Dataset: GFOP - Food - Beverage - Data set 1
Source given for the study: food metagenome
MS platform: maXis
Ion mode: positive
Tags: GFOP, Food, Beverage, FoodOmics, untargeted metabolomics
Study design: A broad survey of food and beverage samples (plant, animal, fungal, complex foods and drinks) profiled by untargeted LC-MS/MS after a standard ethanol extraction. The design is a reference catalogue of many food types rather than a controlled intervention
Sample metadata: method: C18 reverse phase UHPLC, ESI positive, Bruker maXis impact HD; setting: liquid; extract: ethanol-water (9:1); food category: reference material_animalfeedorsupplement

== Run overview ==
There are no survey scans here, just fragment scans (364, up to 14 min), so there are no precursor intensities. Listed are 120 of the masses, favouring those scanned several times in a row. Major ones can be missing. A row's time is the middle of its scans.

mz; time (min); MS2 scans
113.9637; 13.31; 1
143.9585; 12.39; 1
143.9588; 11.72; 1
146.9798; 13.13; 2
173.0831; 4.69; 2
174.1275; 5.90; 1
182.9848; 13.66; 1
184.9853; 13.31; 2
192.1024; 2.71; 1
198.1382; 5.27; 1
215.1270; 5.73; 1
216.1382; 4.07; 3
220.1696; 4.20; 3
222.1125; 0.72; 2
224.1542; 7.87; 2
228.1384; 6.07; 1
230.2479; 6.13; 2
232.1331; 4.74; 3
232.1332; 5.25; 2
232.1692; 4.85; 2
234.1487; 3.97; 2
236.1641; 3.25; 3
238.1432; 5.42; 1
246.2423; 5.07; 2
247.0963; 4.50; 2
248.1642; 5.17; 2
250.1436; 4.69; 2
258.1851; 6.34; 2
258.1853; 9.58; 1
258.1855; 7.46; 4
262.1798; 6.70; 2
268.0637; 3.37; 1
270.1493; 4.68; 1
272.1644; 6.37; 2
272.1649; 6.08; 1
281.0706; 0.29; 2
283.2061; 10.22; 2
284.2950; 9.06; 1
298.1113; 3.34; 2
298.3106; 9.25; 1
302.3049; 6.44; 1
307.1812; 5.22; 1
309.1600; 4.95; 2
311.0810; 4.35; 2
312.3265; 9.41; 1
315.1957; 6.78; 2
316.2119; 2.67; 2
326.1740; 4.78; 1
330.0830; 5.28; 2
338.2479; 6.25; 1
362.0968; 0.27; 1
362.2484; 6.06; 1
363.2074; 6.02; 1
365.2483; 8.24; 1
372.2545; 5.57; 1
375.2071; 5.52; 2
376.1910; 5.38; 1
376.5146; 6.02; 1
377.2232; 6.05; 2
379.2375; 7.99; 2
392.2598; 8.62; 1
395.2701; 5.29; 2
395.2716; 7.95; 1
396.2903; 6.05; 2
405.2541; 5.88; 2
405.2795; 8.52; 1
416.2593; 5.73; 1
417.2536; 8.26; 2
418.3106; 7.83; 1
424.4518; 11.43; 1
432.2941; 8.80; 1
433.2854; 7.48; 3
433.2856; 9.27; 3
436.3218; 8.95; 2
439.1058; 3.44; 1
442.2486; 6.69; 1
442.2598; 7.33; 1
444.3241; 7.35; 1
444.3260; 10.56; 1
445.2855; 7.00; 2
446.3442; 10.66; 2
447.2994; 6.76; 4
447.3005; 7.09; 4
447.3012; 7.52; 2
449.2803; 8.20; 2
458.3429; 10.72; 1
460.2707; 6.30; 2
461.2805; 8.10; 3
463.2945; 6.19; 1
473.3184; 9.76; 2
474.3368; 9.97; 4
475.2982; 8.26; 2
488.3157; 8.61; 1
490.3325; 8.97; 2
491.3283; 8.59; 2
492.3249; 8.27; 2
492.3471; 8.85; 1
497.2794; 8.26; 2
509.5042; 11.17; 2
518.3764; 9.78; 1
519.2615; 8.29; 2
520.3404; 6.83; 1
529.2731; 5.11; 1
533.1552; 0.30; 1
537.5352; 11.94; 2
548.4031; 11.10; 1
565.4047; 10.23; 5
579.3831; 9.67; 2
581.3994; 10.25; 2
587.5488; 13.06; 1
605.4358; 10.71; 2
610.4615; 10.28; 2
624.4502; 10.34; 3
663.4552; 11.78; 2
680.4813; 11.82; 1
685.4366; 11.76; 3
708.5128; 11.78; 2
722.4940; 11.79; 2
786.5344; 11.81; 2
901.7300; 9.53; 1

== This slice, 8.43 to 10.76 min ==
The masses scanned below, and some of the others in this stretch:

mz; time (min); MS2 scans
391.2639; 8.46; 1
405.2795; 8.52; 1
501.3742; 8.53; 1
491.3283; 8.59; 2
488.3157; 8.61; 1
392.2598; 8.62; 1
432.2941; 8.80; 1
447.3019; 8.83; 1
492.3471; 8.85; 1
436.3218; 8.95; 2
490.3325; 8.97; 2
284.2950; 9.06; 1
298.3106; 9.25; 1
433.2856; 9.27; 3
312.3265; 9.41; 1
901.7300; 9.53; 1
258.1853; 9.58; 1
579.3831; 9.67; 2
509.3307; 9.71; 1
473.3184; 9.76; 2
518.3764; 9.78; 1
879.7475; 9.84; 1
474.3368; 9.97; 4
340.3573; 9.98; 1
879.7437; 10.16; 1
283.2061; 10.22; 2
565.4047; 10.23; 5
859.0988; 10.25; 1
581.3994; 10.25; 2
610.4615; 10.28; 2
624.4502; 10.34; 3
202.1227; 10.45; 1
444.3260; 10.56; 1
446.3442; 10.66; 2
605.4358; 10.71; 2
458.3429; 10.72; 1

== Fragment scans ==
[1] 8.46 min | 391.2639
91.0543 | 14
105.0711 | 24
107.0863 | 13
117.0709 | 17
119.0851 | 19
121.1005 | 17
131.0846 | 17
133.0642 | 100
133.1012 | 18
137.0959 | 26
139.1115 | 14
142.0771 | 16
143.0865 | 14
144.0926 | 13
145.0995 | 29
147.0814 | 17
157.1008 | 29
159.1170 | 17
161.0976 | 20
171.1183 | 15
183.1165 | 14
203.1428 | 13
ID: Fragments: 157.1008 C12H13+, 137.0959 C9H13O+, 133.0642 C9H9O+, 119.0851 C9H11+. C27H35O2+; most likely C27H34O2 as [M+H]+. No structure assigned.
Chance of each structure for C27H34O2 [M+H]+: 0.14 CC(C=CC=O)=CC=CC=C(C)C=CC=C(C)C=CC1=C(C)C(=O)CCC1(C)C (in silico); 0.04 CC(C=CC=O)=CC=CC=C(C)C=CC=C(C)C=CC1=C(C)CC(=O)CC1(C)C (in silico); 0.82 other

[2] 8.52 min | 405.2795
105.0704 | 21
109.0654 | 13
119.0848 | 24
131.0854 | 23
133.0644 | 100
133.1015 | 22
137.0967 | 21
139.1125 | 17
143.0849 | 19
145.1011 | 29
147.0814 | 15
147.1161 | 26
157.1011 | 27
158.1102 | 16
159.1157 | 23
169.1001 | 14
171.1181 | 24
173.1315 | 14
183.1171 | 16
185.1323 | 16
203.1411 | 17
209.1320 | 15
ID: Fragments with one fitting formula: 157.1011 C12H13+, 147.1161 C11H15+, 145.1011 C11H13+, 131.0854 C10H11+, 119.0848 C9H11+. No confident formula. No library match. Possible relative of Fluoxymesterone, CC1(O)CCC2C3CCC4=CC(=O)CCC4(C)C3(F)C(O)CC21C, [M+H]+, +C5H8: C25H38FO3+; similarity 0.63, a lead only.

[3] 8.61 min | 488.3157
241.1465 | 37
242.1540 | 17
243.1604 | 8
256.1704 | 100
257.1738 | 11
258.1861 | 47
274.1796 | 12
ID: Tentative formulas, best first: C32H42NO3+ 0.71. The first would be C32H41NO3 as [M+H]+. Under C32H42NO3+: assigned ions: 258.1861 C17H24NO+, 256.1704 C17H22NO+. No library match.

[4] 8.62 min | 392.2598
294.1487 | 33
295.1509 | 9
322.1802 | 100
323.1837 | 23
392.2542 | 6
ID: Tentative formulas, best first: C26H34NO2+ 0.27. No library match.

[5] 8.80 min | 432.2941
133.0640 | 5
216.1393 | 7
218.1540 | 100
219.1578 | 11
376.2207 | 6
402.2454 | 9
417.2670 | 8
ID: Tentative formulas, best first: C20H43NNaO7+ 0.11. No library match.

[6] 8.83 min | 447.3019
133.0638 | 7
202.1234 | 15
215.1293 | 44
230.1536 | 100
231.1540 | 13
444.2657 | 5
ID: Fragment formulas: 230.1536 C15H20NO+, 202.1234 C13H16NO+, 133.0638 C9H9O+. C29H39N2O2+; most likely C29H38N2O2 as [M+H]+. No structure assigned.

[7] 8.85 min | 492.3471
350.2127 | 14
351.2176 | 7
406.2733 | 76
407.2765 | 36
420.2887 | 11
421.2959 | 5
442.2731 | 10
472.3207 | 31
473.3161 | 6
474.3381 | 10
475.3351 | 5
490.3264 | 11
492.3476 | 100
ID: Fragments: 420.2887 C28H38NO2+, 406.2733 C27H36NO2+, 350.2127 C23H28NO2+. Ion formula probably C32H46NO3+.

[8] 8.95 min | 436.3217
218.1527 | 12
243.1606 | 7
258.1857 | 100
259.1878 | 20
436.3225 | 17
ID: Assigned product ions: 258.1857 C17H24NO+, 218.1527 C14H20NO+. Ion formula probably C29H42NO2+.

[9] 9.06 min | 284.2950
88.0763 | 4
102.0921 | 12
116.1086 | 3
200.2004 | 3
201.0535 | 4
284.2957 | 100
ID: Fragment formulas: 200.2004 C12H26NO+, 102.0921 C5H12NO+, 88.0763 C4H10NO+. C18H38NO+; most likely C18H37NO as [M+H]+. No structure assigned.
Chance of each structure for C18H37NO [M+H]+: 0.47 Dodecanamide, N-hexyl-, CCCCCCCCCCCC(=O)NCCCCCC; 0.04 N-ethylpalmitamide, CCCCCCCCCCCCCCCC(=O)NCC; 0.49 other

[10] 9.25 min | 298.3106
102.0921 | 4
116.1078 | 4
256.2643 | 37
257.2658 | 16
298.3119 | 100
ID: Neutral losses: C3H6 to 256.2643. Fragment formulas: 256.2643 C16H34NO+, 102.0921 C5H12NO+. C19H40NO+; most likely C19H39NO as [M+H]+. No structure assigned. Likely class: Fatty Acyls.
Chance of each structure for C19H39NO [M+H]+: 0.15 Hexadecanoic acid propylamide, CCCCCCCCCCCCCCCC(=O)NCCC; 0.09 Palmitoylisopropylamide, CCCCCCCCCCCCCCCC(=O)NC(C)C; 0.76 other

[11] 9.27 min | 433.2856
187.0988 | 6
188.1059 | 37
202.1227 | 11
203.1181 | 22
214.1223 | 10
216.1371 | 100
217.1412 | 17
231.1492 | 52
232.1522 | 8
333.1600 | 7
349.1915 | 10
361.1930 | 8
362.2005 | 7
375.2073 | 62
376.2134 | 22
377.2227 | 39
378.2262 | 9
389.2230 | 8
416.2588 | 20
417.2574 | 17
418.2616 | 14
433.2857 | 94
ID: Neutral losses: NH3 to 416.2588, C4H8 to 377.2227. Fragments: 375.2073 C24H27N2O2+, 231.1492 C14H19N2O+, 216.1371 C14H18NO+. [M+H]+ of C28H36N2O2, probably CCOc1ccc2c(c1)C(C)=CC(C)(C)N2c1cc(OCC)cc2c1NC(C)(C)C=C2C. Likely class: Quinolines and derivatives.
Chance of each structure for C28H36N2O2 [M+H]+: 0.72 CCOc1ccc2c(c1)C(C)=CC(C)(C)N2c1cc(OCC)cc2c1NC(C)(C)C=C2C; 0.28 other

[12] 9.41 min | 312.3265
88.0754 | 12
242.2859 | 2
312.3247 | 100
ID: C20H42NO+; most likely C20H41NO as [M+H]+. No structure assigned.
Chance of each structure for C20H41NO [M+H]+: 0.14 N-hexadecylbutanamide, CCCCCCCCCCCCCCCCNC(=O)CCC; 0.05 N-hexadecyl-2-methylpropanamide, CCCCCCCCCCCCCCCCNC(=O)C(C)C; 0.81 other

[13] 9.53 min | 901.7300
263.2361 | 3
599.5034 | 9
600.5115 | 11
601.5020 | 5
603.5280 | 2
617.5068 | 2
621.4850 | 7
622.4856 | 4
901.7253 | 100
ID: Assigned product ions: 603.5280 C37H72NaO4+, 263.2361 C18H31O+. Ion formula probably C57H98NaO6+.

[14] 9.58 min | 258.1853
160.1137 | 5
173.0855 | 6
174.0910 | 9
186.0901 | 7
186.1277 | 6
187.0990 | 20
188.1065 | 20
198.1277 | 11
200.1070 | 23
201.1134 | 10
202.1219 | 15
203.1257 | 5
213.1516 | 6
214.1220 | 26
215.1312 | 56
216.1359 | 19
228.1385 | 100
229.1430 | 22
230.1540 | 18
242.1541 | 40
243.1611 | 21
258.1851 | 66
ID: Fragment formulas: 242.1541 C16H20NO+, 228.1385 C15H18NO+, 214.1220 C14H16NO+. Ion formula C17H24NO+; adduct and structure open.

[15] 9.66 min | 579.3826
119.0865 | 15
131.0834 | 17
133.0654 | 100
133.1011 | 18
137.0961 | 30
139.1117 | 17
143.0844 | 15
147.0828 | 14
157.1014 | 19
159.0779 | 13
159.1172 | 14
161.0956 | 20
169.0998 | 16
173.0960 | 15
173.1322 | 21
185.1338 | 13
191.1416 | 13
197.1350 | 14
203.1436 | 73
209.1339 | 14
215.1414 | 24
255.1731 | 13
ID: Fragment formulas: 203.1436 C14H19O+, 173.1322 C13H17+, 161.0956 C11H13O+, 157.1014 C12H13+, 137.0961 C9H13O+, 133.0654 C9H9O+. Tentatively CC(C=CC=C(C)C=CC1=C(C)C(=O)CCC1(C)C)=CC=CC=C(C=O)C=CC=C(C)C=CC1=C(C)C(=O)CCC1(C)C or a related isomer (C40H50O3, [M+H]+). Likely class: Prenol lipids.

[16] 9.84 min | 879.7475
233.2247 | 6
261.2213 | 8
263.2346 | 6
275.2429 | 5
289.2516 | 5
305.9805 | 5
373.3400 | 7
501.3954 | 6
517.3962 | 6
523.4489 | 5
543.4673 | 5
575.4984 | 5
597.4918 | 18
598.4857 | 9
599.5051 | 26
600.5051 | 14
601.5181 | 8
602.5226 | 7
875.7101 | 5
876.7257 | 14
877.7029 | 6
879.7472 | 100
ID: Assigned ions: 601.5181 C39H69O4+, 599.5051 C39H67O4+, 261.2213 C18H29O+, 233.2247 C17H29+. Ion formula probably C57H99O6+.

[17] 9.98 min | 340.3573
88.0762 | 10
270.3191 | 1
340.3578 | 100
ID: Ion formula C22H46NO+; adduct and structure open.

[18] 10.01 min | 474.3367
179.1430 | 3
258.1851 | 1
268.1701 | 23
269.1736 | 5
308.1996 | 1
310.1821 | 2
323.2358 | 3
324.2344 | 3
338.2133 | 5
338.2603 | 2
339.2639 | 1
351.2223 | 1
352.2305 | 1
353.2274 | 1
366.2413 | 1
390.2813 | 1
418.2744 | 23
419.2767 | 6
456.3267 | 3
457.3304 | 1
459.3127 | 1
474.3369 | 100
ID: Neutral losses: H2O to 456.3267, C4H8 to 418.2744. No confident formula. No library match.

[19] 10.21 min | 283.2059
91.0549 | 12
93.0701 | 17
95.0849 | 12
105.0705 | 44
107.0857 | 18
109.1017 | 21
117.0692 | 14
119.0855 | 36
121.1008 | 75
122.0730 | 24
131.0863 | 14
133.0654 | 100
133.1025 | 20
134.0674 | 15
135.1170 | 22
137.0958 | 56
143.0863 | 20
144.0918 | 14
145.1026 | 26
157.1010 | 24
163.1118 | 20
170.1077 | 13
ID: Assigned ions: 137.0958 C9H13O+, 133.0654 C9H9O+, 121.1008 C9H13+, 105.0705 C8H9+. C20H27O+; most likely C20H26O as [M+H]+. No structure assigned.
Chance of each structure for C20H26O [M+H]+: 0.39 3,4-didehydroretinal, CC(C=CC=C(C)C=CC1=C(C)C=CCC1(C)C)=CC=O; 0.61 other

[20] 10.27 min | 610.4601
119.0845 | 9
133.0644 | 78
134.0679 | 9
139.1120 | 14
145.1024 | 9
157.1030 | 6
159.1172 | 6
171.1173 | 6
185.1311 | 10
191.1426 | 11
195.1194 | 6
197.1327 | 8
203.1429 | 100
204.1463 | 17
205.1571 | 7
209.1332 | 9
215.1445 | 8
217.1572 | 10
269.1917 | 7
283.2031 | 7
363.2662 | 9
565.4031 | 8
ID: Fragments with one fitting formula: 171.1173 C13H15+, 159.1172 C12H15+, 139.1120 C9H15O+, 119.0845 C9H11+. No confident formula. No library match.

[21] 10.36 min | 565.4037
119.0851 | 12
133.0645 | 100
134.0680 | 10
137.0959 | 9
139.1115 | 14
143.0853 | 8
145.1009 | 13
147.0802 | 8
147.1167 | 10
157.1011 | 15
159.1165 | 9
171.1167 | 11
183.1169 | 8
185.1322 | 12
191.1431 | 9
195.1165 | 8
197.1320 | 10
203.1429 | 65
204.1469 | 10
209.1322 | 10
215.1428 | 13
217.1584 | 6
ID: Elutes with scan 19, and the two masses fit one molecule, C20H26O, as [M+H]+ there and [2M+H]+ here. From this scan alone: Assigned ions: 203.1429 C14H19O+, 133.0645 C9H9O+. [M+H]+ of C40H52O2, probably Canthaxanthin (Euglenanone), CC(C=CC=C(C)C=CC1=C(C)C(=O)CCC1(C)C)=CC=CC=C(C)C=CC=C(C)C=CC1=C(C)C(=O)CCC1(C)C. Likely class: Prenol lipids.
Chance of each structure for C40H52O2 [M+H]+: 0.72 Canthaxanthin (Euglenanone), CC(C=CC=C(C)C=CC1=C(C)C(=O)CCC1(C)C)=CC=CC=C(C)C=CC=C(C)C=CC1=C(C)C(=O)CCC1(C)C; 0.05 CC(C=CC=C(C)C=CC1=CC(=O)C(C)CC1(C)C)=CC=CC=C(C)C=CC=C(C)C=CC1=C(C)C(=O)CCC1(C)C; 0.03 CC(C=CC=C(C)C=CC1=C(C)C(=O)CCC1(C)C)=CC=CC=C(C)C=CC=C(C)C=CC1C=C(C)C(=O)CC1(C)C; 0.20 other

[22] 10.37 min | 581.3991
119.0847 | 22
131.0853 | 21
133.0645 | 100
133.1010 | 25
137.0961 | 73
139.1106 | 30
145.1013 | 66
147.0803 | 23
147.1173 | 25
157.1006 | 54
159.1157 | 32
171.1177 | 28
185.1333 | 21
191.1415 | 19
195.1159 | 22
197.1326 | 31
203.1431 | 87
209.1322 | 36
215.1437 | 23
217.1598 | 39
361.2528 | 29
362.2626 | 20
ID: Assigned product ions: 203.1431 C14H19O+, 145.1013 C11H13+, 137.0961 C9H13O+, 133.0645 C9H9O+. C40H53O3+; most likely C40H52O3 as [M+H]+. No structure assigned. Likely class: Prenol lipids.
Chance of each structure for C40H52O3 [M+H]+: 0.15 Phoenicoxanthin, CC(C=CC=C(C)C=CC1=C(C)C(=O)CCC1(C)C)=CC=CC=C(C)C=CC=C(C)C=CC1=C(C)C(=O)C(O)CC1(C)C; 0.85 other

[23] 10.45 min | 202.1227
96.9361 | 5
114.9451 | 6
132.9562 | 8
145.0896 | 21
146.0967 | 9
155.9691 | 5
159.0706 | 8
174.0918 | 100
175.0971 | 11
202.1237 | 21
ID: Neutral losses: C2H4 to 174.0918. Ion formula probably C13H16NO+. The call may need more than this one scan.
Chance of each structure for C13H15NO [M+H]+: 0.47 6-ethoxy-2,4-dimethylquinoline, CCOc1ccc2nc(C)cc(C)c2c1; 0.53 other

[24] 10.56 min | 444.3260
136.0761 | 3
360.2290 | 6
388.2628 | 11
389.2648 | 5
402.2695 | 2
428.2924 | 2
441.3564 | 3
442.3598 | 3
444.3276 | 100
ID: Neutral losses: C4H8 to 388.2628. Fragment formulas: 428.2924 C30H38NO+, 388.2628 C27H34NO+, 136.0761 C8H10NO+. Ion formula probably C31H42NO+.

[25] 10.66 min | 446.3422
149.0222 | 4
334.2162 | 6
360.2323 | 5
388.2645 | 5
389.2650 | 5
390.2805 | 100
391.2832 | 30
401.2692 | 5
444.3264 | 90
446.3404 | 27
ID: Neutral losses: C4H8 to 390.2805. Tentative formulas, best first: C31H44NO+ 0.83. Under C31H44NO+: fragment formulas: 390.2805 C27H36NO+, 388.2645 C27H34NO+, 360.2323 C25H30NO+, 334.2162 C23H28NO+. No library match.

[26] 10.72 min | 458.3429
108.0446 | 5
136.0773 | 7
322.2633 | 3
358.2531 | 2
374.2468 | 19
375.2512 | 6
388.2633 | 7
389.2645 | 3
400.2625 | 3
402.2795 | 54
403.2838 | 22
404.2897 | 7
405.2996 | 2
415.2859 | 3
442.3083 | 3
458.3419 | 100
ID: Neutral losses: C4H8 to 402.2795. Fragments with one fitting formula: 108.0446 C6H6NO+. No confident formula. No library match.

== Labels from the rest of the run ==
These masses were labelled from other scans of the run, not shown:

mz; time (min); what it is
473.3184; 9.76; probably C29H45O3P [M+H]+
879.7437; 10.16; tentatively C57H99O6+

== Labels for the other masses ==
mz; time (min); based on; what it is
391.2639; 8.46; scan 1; probably C27H34O2 [M+H]+
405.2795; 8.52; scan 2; unlabelled
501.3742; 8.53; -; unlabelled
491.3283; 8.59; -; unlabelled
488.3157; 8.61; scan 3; unlabelled
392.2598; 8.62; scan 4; unlabelled
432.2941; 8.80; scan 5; unlabelled
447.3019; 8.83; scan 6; probably C29H38N2O2 [M+H]+
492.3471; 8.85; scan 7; tentatively C32H46NO3+
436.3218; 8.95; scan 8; tentatively C29H42NO2+
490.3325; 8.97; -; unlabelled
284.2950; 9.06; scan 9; probably C18H37NO [M+H]+
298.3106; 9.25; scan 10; probably C19H39NO [M+H]+
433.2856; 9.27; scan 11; likely CCOc1ccc2c(c1)C(C)=CC(C)(C)N2c1cc(OCC)cc2c1NC(C)(C)C=C2C, C28H36N2O2 [M+H]+, usually a lab contaminant
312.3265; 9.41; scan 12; probably C20H41NO [M+H]+
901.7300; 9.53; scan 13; tentatively C57H98NaO6+
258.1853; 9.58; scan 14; C17H24NO+
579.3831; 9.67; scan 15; tentatively CC(C=CC=C(C)C=CC1=C(C)C(=O)CCC1(C)C)=CC=CC=C(C=O)C=CC=C(C)C=CC1=C(C)C(=O)CCC1(C)C or an isomer, C40H50O3 [M+H]+
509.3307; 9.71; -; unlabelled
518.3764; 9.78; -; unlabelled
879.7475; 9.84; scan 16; tentatively C57H99O6+
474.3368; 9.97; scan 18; unlabelled
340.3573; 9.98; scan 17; C22H46NO+
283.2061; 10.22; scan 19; probably C20H26O [M+H]+
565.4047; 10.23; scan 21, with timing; likely Canthaxanthin (Euglenanone), C40H52O2 [M+H]+, though it may just be [2M+H]+ of the molecule that gives 283.2061 (C20H26O)
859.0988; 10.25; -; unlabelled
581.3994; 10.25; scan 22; probably C40H52O3 [M+H]+
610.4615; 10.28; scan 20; unlabelled
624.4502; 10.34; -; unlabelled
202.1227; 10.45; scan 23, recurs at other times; tentatively C13H16NO+ (perhaps background, or a peak's tail)
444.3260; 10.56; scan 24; tentatively C31H42NO+
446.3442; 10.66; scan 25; unlabelled
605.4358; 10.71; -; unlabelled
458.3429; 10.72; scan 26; unlabelled